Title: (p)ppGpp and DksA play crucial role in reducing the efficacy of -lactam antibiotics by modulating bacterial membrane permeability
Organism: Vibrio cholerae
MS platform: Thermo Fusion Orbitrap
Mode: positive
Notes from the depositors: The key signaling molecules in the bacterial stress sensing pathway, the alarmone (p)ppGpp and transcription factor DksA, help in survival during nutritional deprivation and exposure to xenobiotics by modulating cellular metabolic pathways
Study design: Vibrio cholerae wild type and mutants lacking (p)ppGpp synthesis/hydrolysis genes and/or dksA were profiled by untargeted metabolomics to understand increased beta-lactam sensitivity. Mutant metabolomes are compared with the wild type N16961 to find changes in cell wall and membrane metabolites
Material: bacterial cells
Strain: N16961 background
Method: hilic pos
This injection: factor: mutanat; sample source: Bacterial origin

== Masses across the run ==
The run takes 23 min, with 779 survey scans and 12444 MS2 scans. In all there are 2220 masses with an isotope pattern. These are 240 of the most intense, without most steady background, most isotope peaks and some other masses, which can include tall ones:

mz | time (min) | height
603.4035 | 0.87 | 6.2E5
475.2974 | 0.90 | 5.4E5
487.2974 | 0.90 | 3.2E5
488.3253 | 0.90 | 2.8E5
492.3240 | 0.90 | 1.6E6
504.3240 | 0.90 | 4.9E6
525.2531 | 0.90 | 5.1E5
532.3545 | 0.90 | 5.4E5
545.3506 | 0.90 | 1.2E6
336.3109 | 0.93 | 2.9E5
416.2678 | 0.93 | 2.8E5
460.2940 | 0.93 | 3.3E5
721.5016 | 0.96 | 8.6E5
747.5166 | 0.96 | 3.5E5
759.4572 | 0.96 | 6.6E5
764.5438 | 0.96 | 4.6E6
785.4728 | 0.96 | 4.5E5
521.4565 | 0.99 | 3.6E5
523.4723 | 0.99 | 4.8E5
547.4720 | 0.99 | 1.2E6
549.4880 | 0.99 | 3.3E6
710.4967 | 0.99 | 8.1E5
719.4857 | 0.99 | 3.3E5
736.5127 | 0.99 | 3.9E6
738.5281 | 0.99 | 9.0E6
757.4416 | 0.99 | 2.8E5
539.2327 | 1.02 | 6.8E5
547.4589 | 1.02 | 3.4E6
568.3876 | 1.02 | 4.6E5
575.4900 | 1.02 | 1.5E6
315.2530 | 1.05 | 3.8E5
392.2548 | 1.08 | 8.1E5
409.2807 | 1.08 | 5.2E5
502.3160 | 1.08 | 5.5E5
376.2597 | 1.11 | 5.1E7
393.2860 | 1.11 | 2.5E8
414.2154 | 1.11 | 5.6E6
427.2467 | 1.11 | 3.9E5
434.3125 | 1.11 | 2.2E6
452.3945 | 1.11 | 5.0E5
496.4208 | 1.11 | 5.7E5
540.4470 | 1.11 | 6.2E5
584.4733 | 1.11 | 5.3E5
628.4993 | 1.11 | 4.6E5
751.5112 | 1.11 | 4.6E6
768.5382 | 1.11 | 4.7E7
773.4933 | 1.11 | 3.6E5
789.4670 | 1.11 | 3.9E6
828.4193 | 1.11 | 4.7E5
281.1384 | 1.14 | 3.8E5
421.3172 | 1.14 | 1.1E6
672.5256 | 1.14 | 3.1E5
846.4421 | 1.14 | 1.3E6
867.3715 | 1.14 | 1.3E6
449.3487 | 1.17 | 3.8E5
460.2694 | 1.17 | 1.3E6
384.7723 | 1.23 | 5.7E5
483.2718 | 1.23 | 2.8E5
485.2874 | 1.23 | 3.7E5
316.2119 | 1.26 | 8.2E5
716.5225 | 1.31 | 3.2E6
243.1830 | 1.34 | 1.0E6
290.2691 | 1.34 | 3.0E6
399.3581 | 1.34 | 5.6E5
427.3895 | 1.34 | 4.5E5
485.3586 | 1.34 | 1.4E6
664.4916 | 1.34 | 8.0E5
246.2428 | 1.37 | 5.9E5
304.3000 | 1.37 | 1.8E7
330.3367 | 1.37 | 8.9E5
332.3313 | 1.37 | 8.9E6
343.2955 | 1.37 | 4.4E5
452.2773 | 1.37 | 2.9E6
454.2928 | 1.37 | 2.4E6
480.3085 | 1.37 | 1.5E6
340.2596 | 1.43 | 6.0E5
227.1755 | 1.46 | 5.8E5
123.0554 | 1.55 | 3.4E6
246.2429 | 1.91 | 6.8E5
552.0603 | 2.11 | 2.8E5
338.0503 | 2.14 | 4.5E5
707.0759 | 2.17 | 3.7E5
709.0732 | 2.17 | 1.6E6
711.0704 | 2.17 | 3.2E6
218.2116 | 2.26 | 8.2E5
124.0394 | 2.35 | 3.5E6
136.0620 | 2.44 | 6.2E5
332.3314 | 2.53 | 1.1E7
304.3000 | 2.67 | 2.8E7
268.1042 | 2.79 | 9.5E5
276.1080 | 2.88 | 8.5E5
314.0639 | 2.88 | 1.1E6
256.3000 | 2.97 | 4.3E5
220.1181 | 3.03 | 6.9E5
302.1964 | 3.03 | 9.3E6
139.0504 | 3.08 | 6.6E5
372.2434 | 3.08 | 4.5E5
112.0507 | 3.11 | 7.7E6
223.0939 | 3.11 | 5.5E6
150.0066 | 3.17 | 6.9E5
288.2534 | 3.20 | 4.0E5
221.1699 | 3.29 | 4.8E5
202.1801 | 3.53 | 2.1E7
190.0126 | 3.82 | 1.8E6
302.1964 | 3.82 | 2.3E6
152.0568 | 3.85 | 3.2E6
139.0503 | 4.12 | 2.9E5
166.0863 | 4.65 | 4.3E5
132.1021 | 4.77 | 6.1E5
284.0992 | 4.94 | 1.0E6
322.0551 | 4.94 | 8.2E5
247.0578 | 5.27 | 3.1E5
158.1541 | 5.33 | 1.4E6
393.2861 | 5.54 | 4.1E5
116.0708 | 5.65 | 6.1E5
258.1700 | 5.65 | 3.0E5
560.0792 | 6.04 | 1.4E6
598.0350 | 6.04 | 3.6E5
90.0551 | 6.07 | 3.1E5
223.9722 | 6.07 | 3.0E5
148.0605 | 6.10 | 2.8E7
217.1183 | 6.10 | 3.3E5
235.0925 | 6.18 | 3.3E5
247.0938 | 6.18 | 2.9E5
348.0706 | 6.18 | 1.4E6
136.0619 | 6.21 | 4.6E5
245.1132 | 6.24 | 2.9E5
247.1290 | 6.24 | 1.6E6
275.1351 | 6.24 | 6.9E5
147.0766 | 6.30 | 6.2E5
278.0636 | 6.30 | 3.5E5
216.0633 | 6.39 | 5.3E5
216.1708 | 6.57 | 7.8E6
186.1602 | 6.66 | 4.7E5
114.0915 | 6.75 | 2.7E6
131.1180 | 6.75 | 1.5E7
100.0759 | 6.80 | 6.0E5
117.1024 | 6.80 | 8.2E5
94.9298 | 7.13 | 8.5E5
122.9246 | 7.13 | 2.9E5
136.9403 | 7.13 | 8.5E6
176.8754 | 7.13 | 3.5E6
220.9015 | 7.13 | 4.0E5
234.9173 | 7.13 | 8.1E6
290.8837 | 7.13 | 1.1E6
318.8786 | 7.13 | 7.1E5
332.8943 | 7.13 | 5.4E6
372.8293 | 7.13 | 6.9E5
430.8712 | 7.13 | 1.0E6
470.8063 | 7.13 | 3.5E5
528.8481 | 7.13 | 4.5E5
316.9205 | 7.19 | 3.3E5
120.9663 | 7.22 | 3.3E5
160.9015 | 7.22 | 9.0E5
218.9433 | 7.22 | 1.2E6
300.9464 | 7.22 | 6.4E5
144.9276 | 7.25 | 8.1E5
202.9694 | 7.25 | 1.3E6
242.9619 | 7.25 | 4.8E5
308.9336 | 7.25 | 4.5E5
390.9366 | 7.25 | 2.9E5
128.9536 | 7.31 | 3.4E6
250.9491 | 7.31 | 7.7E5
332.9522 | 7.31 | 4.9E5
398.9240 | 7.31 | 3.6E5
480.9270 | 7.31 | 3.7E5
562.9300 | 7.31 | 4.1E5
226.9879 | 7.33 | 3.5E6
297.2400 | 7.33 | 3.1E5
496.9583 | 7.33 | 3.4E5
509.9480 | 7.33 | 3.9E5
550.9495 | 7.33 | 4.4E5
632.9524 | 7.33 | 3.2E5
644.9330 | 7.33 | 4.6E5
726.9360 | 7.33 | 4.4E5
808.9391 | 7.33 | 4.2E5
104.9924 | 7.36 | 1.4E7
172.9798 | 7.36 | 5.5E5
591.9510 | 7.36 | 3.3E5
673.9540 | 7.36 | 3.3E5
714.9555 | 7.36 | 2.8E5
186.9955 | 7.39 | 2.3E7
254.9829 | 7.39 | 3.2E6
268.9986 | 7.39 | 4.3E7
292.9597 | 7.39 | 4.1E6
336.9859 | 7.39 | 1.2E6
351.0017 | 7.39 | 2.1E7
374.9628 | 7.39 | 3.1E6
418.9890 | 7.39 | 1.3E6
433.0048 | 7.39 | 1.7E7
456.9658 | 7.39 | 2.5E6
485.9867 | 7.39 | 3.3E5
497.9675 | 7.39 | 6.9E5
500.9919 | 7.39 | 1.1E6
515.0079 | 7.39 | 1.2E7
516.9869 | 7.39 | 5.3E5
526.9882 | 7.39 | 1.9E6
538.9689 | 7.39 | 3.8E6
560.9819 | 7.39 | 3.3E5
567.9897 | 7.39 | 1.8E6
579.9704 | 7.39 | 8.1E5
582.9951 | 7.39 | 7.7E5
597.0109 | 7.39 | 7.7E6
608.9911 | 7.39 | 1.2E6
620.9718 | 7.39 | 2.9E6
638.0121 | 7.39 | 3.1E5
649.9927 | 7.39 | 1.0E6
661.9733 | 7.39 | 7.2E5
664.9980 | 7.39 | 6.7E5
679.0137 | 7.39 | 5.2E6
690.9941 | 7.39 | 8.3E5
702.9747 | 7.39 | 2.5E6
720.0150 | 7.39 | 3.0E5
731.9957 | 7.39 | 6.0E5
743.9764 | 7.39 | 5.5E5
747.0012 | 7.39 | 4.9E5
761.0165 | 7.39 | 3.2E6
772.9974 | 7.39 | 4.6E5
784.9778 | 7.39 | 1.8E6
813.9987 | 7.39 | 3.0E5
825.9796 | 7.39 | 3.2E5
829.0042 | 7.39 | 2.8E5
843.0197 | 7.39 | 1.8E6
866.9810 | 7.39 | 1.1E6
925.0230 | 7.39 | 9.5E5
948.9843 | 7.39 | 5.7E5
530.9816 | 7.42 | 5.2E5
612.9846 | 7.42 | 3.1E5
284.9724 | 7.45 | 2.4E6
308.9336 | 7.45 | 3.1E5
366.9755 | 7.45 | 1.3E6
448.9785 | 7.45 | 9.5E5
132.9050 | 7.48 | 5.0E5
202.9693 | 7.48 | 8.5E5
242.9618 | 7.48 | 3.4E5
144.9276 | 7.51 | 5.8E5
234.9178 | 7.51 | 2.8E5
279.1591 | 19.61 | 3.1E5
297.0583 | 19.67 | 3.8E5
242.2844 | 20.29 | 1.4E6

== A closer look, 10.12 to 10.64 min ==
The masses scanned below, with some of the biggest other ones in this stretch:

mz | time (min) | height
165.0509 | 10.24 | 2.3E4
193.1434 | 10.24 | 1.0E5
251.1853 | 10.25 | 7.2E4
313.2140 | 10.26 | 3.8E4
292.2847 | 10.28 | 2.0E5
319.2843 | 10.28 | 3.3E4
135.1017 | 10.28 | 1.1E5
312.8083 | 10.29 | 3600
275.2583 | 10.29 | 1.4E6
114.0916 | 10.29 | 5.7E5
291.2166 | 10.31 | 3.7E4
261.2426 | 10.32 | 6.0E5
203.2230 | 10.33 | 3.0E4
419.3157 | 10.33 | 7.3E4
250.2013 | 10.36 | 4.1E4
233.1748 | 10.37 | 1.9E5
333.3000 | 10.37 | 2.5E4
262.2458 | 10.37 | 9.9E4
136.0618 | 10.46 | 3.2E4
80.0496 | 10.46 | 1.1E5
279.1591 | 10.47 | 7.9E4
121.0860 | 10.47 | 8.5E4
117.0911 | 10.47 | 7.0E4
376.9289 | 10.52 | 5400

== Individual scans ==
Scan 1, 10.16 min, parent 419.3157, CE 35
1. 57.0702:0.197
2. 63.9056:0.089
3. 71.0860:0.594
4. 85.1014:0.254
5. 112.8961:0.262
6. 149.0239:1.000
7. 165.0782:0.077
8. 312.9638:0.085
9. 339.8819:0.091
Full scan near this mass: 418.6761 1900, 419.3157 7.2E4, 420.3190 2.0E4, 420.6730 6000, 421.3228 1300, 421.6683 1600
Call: Formula candidates: C26H43O4+ 0.80. Assuming C26H43O4+: assigned ions: 149.0239 C8H5O3+, 85.1014 C6H13+, 71.0860 C5H11+, 57.0702 C4H9+. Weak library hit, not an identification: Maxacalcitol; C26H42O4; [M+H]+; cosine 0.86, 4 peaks.

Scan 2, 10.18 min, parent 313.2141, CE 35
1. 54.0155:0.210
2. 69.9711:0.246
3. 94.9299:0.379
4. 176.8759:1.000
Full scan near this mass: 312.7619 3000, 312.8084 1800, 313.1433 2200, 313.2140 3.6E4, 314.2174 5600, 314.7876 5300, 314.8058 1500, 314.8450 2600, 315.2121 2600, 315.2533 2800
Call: Ion formula C16H34KO3+; adduct and structure open. This ion alone may not settle the call. Some main peaks are unassigned, so the spectrum may be mixed.

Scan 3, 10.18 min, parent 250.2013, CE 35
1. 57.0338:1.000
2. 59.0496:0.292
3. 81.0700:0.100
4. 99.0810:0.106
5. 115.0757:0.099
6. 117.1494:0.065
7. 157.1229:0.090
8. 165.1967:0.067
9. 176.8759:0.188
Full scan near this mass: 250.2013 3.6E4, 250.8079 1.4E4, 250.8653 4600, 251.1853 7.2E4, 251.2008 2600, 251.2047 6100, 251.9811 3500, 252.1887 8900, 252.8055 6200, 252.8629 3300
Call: Ion formula probably C12H28NO4+.
Ranked candidates for C12H24O4 [M+NH4]+:
  C=CCOCC(C)OCC(C)OCC(C)O, p=0.31
  2-[2-(2-prop-2-enoxypropoxy)propoxy]propan-1-ol, C=CCOC(C)COC(C)COC(C)CO, p=0.05
  not listed, p=0.64
Fragment ions:
  m/z 57.0338 C3H5O+
  m/z 59.0496 C3H7O+
  m/z 81.0700 C6H9+
  m/z 99.0810 C6H11O+
  m/z 115.0757 C6H11O2+
  m/z 157.1229 C9H17O2+

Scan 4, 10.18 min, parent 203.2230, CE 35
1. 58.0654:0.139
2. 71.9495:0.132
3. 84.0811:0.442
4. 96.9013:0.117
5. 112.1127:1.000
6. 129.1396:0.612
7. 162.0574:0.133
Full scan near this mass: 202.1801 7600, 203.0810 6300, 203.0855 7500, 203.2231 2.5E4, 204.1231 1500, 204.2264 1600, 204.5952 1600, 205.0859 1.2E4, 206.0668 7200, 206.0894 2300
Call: C10H26N4, seen as [M+H]+; assigned to Spermine, NCCCNCCCCNCCCN. Some main peaks are unassigned, so the spectrum may be mixed.

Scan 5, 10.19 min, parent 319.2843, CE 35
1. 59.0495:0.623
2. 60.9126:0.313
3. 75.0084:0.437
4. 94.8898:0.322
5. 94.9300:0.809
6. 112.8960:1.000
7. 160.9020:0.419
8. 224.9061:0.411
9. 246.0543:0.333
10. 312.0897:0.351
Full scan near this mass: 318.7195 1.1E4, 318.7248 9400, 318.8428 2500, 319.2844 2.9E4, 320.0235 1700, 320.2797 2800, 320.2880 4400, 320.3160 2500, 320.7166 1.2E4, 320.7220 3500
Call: Ion formula probably C18H39O4+. This ion alone may not settle the call. Some main peaks are unassigned, so the spectrum may be mixed.

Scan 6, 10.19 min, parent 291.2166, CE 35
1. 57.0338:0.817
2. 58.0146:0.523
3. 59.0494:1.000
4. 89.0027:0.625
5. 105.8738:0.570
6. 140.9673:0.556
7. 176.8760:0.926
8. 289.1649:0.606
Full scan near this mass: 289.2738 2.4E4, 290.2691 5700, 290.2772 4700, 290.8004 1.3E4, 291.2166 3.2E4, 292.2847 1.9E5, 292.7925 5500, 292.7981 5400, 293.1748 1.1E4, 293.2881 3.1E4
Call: Ion formula probably C15H31O5+. Some main peaks are unassigned, so the spectrum may be mixed.

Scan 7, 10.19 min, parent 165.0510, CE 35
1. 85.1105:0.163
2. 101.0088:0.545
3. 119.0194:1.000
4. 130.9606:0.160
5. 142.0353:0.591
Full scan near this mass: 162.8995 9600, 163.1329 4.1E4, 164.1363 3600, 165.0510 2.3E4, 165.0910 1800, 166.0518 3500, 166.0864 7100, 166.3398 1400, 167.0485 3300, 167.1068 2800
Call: Likely magnesium adduct ion: MgC6H9N2O2+.

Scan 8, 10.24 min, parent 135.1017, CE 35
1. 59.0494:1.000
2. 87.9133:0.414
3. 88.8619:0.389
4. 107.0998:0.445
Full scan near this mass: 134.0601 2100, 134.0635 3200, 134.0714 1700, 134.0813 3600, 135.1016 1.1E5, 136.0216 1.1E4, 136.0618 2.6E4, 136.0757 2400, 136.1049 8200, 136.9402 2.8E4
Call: Ion C6H15O3+, likely [M+H]+ of C6H14O3; structure open. Some main peaks are unassigned, so the spectrum may be mixed.

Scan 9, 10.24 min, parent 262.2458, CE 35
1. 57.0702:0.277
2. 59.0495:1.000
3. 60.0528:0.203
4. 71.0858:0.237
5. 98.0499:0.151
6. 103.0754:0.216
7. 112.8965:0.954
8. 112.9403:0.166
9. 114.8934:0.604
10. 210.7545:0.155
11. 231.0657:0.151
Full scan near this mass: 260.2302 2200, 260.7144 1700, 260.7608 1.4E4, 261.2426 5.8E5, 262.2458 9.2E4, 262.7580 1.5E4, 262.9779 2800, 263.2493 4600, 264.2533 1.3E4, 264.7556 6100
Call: Ion formula C15H33O3+; adduct and structure open. The selected precursor is its M+1 isotope peak.

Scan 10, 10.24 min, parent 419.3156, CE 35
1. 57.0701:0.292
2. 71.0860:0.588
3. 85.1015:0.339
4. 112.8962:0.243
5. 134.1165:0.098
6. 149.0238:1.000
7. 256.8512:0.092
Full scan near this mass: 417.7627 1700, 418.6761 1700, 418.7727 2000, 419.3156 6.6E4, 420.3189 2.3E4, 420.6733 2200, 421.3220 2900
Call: Formula candidates: C26H43O4+ 0.84. Assuming C26H43O4+: assigned ions: 149.0238 C8H5O3+, 85.1015 C6H13+, 71.0860 C5H11+, 57.0701 C4H9+. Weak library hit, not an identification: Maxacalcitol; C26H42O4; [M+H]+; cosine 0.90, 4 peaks.

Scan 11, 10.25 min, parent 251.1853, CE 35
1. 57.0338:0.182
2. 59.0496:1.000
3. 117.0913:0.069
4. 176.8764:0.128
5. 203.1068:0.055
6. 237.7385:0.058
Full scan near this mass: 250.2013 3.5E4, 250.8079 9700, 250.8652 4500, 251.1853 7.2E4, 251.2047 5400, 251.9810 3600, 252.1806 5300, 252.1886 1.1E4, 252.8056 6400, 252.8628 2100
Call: Tentatively Tetrapropylene glycol, CC(O)COC(C)COC(C)COC(C)CO (C12H26O5, [M+H]+). Likely class: Organooxygen compounds.
Ranked candidates for C12H26O5 [M+H]+:
  Tetrapropylene glycol, CC(O)COC(C)COC(C)COC(C)CO, p=0.53
  CC(O)COC(C)COCC(C)OCC(C)O, p=0.06
  1-[2-[2-(2-hydroxypropoxy)propoxy]propoxy]propan-2-ol, CC(O)COCC(C)OCC(C)OCC(C)O, p=0.05
  CC(O)COCC(C)OC(C)COCC(C)O, p=0.05
  3-[3-[3-(3-hydroxypropoxy)propoxy]propoxy]propan-1-ol, OCCCOCCCOCCCOCCCO, p=0.05
  not listed, p=0.26
Fragment ions:
  m/z 57.0338 C3H5O+
  m/z 59.0496 C3H7O+
  m/z 117.0913 C6H13O2+

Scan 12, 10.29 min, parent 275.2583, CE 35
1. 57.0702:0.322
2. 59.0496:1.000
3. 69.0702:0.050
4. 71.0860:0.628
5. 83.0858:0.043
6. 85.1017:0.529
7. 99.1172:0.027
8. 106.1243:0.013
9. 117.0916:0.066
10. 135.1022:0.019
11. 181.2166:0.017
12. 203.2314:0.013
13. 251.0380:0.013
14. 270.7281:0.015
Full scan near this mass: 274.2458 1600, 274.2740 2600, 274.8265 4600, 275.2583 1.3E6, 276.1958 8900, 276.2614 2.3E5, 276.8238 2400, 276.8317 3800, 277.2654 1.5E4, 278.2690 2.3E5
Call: Ion C16H35O3+, likely [M+H]+ of C16H34O3; structure open.
Ranked candidates for C16H34O3 [M+H]+:
  1-(1-decoxypropan-2-yloxy)propan-2-ol, CCCCCCCCCCOCC(C)OCC(C)O, p=0.11
  CC(C)CCCC(C)CCOCC(C)OCC(C)O (in silico), p=0.08
  not listed, p=0.81
Fragment ions:
  m/z 57.0702 C4H9+
  m/z 59.0496 C3H7O+
  m/z 69.0702 C5H9+
  m/z 71.0860 C5H11+
  m/z 83.0858 C6H11+
  m/z 85.1017 C6H13+
  m/z 117.0916 C6H13O2+

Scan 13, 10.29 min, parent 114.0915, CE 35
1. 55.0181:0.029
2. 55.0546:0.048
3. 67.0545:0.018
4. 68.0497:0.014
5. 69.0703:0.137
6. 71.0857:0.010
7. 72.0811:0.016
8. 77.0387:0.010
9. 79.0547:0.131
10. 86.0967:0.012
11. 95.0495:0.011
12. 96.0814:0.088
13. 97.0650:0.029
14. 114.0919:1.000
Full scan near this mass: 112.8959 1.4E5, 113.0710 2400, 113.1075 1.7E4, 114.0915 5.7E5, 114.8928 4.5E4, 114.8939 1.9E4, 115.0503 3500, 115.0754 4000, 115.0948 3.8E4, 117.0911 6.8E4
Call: Ion formula C6H12NO+; adduct and structure open.
Fragment ions:
  m/z 55.0181 C3H3O+
  m/z 55.0546 C4H7+
  m/z 67.0545 C5H7+
  m/z 68.0497 C4H6N+
  m/z 69.0703 C5H9+
  m/z 71.0857 C5H11+
  m/z 72.0811 C4H10N+
  m/z 79.0547 C6H7+
  m/z 86.0967 C5H12N+
  m/z 96.0814 C6H10N+
  m/z 97.0650 C6H9O+
  m/z 114.0919 C6H12NO+ (precursor)

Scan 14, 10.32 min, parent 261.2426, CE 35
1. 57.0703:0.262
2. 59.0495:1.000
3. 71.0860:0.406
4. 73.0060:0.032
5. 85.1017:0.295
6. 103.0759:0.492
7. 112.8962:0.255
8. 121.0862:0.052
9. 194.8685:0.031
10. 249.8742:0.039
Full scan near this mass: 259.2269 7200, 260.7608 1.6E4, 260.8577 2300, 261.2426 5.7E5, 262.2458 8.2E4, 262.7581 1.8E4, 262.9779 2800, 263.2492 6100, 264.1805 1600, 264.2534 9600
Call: Ion C15H33O3+, likely [M+H]+ of C15H32O3; structure open. Likely class: Organooxygen compounds.
Ranked candidates for C15H32O3 [M+H]+:
  1-[2-(2-methoxyethoxy)ethoxy]decane, CCCCCCCCCCOCCOCCOC, p=0.45
  not listed, p=0.55
Fragment ions:
  m/z 57.0703 C4H9+
  m/z 59.0495 C3H7O+
  m/z 71.0860 C5H11+
  m/z 85.1017 C6H13+
  m/z 103.0759 C5H11O2+
  m/z 121.0862 C5H13O3+

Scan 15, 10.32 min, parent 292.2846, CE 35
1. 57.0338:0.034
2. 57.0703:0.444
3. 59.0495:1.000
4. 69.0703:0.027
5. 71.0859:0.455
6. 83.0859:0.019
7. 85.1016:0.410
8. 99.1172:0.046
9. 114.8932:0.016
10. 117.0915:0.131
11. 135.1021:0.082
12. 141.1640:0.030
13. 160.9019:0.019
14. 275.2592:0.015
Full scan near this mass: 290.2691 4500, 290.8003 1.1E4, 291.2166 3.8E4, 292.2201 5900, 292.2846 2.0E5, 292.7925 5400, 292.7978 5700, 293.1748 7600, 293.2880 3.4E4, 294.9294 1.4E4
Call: Ion C16H38NO3+, likely [M+NH4]+ of C16H34O3; structure open.
Fragment ions:
  m/z 57.0703 C4H9+
  m/z 59.0495 C3H7O+
  m/z 71.0859 C5H11+
  m/z 85.1016 C6H13+
  m/z 99.1172 C7H15+
  m/z 117.0915 C6H13O2+
  m/z 135.1021 C6H15O3+

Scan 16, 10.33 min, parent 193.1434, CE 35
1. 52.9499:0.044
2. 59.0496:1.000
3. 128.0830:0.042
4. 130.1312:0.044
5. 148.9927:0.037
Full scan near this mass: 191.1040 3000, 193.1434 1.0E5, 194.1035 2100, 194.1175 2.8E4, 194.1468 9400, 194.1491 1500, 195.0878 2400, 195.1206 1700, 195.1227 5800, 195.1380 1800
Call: Ion formula C9H21O4+; adduct and structure open.
Fragment ions:
  m/z 59.0496 C3H7O+

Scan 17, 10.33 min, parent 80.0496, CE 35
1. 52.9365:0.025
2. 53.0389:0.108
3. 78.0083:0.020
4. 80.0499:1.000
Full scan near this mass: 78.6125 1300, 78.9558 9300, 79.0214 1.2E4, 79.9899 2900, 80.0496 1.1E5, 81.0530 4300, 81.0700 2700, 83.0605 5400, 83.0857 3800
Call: Ion formula C5H6N+; adduct and structure open.
Fragment ions:
  m/z 53.0389 C4H5+
  m/z 80.0499 C5H6N+ (precursor)

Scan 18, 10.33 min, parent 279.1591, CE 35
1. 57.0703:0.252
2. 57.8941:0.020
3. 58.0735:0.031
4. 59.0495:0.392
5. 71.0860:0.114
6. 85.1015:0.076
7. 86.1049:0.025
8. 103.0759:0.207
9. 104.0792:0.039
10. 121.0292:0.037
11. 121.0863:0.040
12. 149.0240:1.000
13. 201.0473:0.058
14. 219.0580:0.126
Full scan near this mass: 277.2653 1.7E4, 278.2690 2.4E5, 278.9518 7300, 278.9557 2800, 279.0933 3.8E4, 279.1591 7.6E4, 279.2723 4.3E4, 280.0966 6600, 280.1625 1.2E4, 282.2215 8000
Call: Ion formula C16H23O4+; adduct and structure open. Likely class: Benzene and substituted derivatives.
Ranked candidates for C16H22O4 [M+H]+:
  Octyl hydrogen phthalate, CCCCCCCCOC(=O)c1ccccc1C(=O)O, p=0.21
  Diisobutyl phthalate, CC(C)COC(=O)c1ccccc1C(=O)OCC(C)C, p=0.07
  Dibutyl phthalate, CCCCOC(=O)c1ccccc1C(=O)OCCCC, p=0.05
  not listed, p=0.67
Fragment ions:
  m/z 57.0703 C4H9+
  m/z 59.0495 C3H7O+
  m/z 71.0860 C5H11+
  m/z 85.1015 C6H13+
  m/z 103.0759 C5H11O2+
  m/z 149.0240 C8H5O3+

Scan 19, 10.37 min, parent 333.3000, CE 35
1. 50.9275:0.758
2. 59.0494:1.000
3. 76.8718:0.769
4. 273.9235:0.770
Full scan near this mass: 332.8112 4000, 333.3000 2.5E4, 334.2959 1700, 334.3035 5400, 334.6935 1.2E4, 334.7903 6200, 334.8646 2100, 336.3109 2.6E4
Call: Ion formula probably C19H41O4+. Some main peaks are unassigned, so the spectrum may be mixed.

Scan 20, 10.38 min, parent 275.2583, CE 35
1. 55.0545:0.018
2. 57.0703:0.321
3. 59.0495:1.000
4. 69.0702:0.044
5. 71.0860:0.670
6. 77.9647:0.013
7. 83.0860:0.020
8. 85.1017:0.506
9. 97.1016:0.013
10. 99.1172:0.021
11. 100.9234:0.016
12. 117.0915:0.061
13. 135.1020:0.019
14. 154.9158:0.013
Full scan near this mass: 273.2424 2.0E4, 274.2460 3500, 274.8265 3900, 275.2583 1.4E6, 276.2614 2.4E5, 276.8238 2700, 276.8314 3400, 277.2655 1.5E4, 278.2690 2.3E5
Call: Ion C16H35O3+, likely [M+H]+ of C16H34O3; structure open.
Ranked candidates for C16H34O3 [M+H]+:
  1-(1-decoxypropan-2-yloxy)propan-2-ol, CCCCCCCCCCOCC(C)OCC(C)O, p=0.11
  CC(C)CCCC(C)CCOCC(C)OCC(C)O (in silico), p=0.08
  not listed, p=0.81
Fragment ions:
  m/z 57.0703 C4H9+
  m/z 59.0495 C3H7O+
  m/z 69.0702 C5H9+
  m/z 71.0860 C5H11+
  m/z 85.1017 C6H13+
  m/z 117.0915 C6H13O2+

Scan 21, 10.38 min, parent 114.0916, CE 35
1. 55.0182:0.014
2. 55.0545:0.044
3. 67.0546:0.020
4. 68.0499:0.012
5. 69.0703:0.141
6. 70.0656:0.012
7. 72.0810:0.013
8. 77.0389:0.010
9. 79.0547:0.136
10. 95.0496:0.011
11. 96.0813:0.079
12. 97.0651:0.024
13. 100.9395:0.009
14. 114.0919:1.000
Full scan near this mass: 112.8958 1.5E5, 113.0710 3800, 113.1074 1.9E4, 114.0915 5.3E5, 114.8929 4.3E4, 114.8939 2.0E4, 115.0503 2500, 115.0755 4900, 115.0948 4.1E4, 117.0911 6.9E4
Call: Ion formula C6H12NO+; adduct and structure open.
Fragment ions:
  m/z 55.0182 C3H3O+
  m/z 55.0545 C4H7+
  m/z 67.0546 C5H7+
  m/z 68.0499 C4H6N+
  m/z 69.0703 C5H9+
  m/z 70.0656 C4H8N+
  m/z 72.0810 C4H10N+
  m/z 79.0547 C6H7+
  m/z 96.0813 C6H10N+
  m/z 97.0651 C6H9O+
  m/z 114.0919 C6H12NO+ (precursor)

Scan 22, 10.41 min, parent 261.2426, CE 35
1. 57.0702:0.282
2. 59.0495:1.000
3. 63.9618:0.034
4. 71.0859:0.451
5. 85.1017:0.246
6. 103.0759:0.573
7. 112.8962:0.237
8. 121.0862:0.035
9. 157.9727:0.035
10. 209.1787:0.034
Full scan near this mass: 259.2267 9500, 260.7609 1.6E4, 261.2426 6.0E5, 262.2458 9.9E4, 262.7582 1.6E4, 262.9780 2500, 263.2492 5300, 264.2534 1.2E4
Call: Ion C15H33O3+, likely [M+H]+ of C15H32O3; structure open. Likely class: Organooxygen compounds.
Ranked candidates for C15H32O3 [M+H]+:
  1-[2-(2-methoxyethoxy)ethoxy]decane, CCCCCCCCCCOCCOCCOC, p=0.45
  not listed, p=0.55
Fragment ions:
  m/z 57.0702 C4H9+
  m/z 59.0495 C3H7O+
  m/z 71.0859 C5H11+
  m/z 85.1017 C6H13+
  m/z 103.0759 C5H11O2+

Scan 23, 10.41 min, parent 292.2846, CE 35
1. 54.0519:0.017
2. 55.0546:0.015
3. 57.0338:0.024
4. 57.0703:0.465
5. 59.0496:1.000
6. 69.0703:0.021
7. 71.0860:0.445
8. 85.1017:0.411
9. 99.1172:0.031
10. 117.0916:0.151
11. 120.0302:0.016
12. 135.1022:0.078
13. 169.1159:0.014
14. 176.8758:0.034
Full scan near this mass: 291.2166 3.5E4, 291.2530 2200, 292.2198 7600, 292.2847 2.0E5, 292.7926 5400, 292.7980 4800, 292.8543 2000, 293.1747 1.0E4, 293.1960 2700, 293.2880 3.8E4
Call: Ion C16H38NO3+, likely [M+NH4]+ of C16H34O3; structure open.
Fragment ions:
  m/z 57.0703 C4H9+
  m/z 59.0496 C3H7O+
  m/z 71.0860 C5H11+
  m/z 85.1017 C6H13+
  m/z 117.0916 C6H13O2+
  m/z 135.1022 C6H15O3+

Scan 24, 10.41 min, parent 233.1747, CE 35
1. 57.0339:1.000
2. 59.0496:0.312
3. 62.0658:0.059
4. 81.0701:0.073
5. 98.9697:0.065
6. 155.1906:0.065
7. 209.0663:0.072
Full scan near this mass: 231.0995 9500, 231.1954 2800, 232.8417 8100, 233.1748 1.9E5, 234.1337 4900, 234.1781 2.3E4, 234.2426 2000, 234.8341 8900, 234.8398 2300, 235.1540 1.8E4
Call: Ion formula C12H25O4+; adduct and structure open.
Ranked candidates:
  C=CCOCC(C)OCC(C)OCC(C)O as [M+H]+, p=0.05
  Tetrapropylene glycol, CC(O)COC(C)COC(C)COC(C)CO as [M+H-H2O]+, p=0.05
  not listed, p=0.90
Fragment ions:
  m/z 57.0339 C3H5O+
  m/z 59.0496 C3H7O+
  m/z 81.0701 C6H9+

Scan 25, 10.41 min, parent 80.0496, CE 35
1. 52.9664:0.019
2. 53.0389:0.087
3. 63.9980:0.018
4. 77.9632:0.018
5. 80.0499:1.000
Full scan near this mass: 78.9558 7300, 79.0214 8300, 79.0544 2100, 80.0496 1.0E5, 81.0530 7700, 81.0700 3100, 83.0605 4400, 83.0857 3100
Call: Ion formula C5H6N+; adduct and structure open.
Fragment ions:
  m/z 53.0389 C4H5+
  m/z 80.0499 C5H6N+ (precursor)

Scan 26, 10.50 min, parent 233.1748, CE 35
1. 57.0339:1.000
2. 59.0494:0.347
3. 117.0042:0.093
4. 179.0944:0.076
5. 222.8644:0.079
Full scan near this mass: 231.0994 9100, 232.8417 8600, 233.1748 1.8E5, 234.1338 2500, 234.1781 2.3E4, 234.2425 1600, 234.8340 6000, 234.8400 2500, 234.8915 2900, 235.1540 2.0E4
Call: Ion formula C12H25O4+; adduct and structure open.
Fragment ions:
  m/z 57.0339 C3H5O+
  m/z 59.0494 C3H7O+

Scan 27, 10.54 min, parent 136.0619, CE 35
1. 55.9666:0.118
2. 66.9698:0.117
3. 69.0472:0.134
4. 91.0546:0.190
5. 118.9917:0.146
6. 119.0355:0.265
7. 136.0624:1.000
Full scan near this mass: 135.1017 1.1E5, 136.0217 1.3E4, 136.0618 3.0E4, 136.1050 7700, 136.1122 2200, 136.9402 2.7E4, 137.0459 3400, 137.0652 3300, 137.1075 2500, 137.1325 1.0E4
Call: Ion formula C5H6N5+; adduct and structure open.

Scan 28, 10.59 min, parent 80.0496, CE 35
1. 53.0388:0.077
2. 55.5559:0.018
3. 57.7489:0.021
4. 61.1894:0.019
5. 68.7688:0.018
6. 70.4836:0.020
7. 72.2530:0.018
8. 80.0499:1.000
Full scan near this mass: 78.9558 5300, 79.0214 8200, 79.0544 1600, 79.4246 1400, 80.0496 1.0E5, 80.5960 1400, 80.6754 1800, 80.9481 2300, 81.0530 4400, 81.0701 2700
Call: Ion formula C5H6N+; adduct and structure open. This scan alone may not settle the call.

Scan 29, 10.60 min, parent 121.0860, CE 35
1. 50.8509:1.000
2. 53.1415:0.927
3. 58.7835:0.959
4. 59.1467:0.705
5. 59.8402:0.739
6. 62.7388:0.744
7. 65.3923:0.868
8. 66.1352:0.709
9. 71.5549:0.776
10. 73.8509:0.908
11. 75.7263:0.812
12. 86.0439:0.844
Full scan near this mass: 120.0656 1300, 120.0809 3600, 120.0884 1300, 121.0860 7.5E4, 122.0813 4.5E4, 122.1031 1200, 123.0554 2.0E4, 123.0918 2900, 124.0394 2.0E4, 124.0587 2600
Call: Ion formula probably C5H13O3+. This scan alone may not settle the call. Some main peaks are unassigned, so the spectrum may be mixed.

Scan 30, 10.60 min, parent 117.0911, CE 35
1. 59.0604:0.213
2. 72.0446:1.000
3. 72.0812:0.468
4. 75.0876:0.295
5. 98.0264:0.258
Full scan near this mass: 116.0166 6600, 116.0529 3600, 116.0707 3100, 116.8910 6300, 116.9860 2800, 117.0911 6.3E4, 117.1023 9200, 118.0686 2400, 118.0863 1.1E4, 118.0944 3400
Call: Ion C6H13O2+, likely [M+H]+ of C6H12O2; structure open. Some main peaks are unassigned, so the spectrum may be mixed.

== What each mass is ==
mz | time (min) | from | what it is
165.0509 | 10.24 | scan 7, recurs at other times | probably a magnesium adduct ion (perhaps background, or a peak's tail)
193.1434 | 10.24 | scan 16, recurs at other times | C9H21O4+ (perhaps background, or a peak's tail)
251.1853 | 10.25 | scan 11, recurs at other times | tentatively Tetrapropylene glycol, C12H26O5 [M+H]+, usually a lab contaminant (perhaps background, or a peak's tail)
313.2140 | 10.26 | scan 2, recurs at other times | probably C16H34KO3+ (the spectrum may be mixed) (perhaps background, or a peak's tail)
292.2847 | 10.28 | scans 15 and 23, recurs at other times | probably C16H34O3 [M+NH4]+ (perhaps background, or a peak's tail)
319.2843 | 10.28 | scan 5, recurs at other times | tentatively C18H39O4+ (the spectrum may be mixed) (perhaps background, or a peak's tail)
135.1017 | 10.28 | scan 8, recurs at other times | probably C6H14O3 [M+H]+ (the spectrum may be mixed) (perhaps background, or a peak's tail)
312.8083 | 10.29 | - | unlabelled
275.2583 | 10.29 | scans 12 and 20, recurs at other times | probably C16H34O3 [M+H]+ (perhaps background, or a peak's tail)
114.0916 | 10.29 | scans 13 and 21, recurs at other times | C6H12NO+ (perhaps background, or a peak's tail)
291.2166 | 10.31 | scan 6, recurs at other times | tentatively C15H31O5+ (the spectrum may be mixed) (perhaps background, or a peak's tail)
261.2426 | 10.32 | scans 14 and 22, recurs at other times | probably C15H32O3 [M+H]+ (perhaps background, or a peak's tail)
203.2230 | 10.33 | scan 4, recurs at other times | likely Spermine, C10H26N4 [M+H]+ (the spectrum may be mixed) (perhaps background, or a peak's tail)
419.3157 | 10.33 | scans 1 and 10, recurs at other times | unlabelled (perhaps background, or a peak's tail)
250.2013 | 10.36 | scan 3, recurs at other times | tentatively C12H28NO4+ (perhaps background, or a peak's tail)
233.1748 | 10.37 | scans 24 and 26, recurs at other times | C12H25O4+ (perhaps background, or a peak's tail)
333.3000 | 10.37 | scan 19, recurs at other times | tentatively C19H41O4+ (the spectrum may be mixed) (perhaps background, or a peak's tail)
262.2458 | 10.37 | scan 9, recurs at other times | perhaps an isotope peak of C15H33O3+ (perhaps background, or a peak's tail)
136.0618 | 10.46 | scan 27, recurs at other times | probably C5H6N5+ (perhaps background, or a peak's tail)
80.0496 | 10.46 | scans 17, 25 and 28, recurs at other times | C5H6N+ (perhaps background, or a peak's tail)
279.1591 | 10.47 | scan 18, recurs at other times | C16H23O4+ (perhaps background, or a peak's tail)
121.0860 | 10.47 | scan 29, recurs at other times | tentatively C5H13O3+ (the spectrum may be mixed) (perhaps background, or a peak's tail)
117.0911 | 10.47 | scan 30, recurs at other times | probably C6H12O2 [M+H]+ (the spectrum may be mixed) (perhaps background, or a peak's tail)
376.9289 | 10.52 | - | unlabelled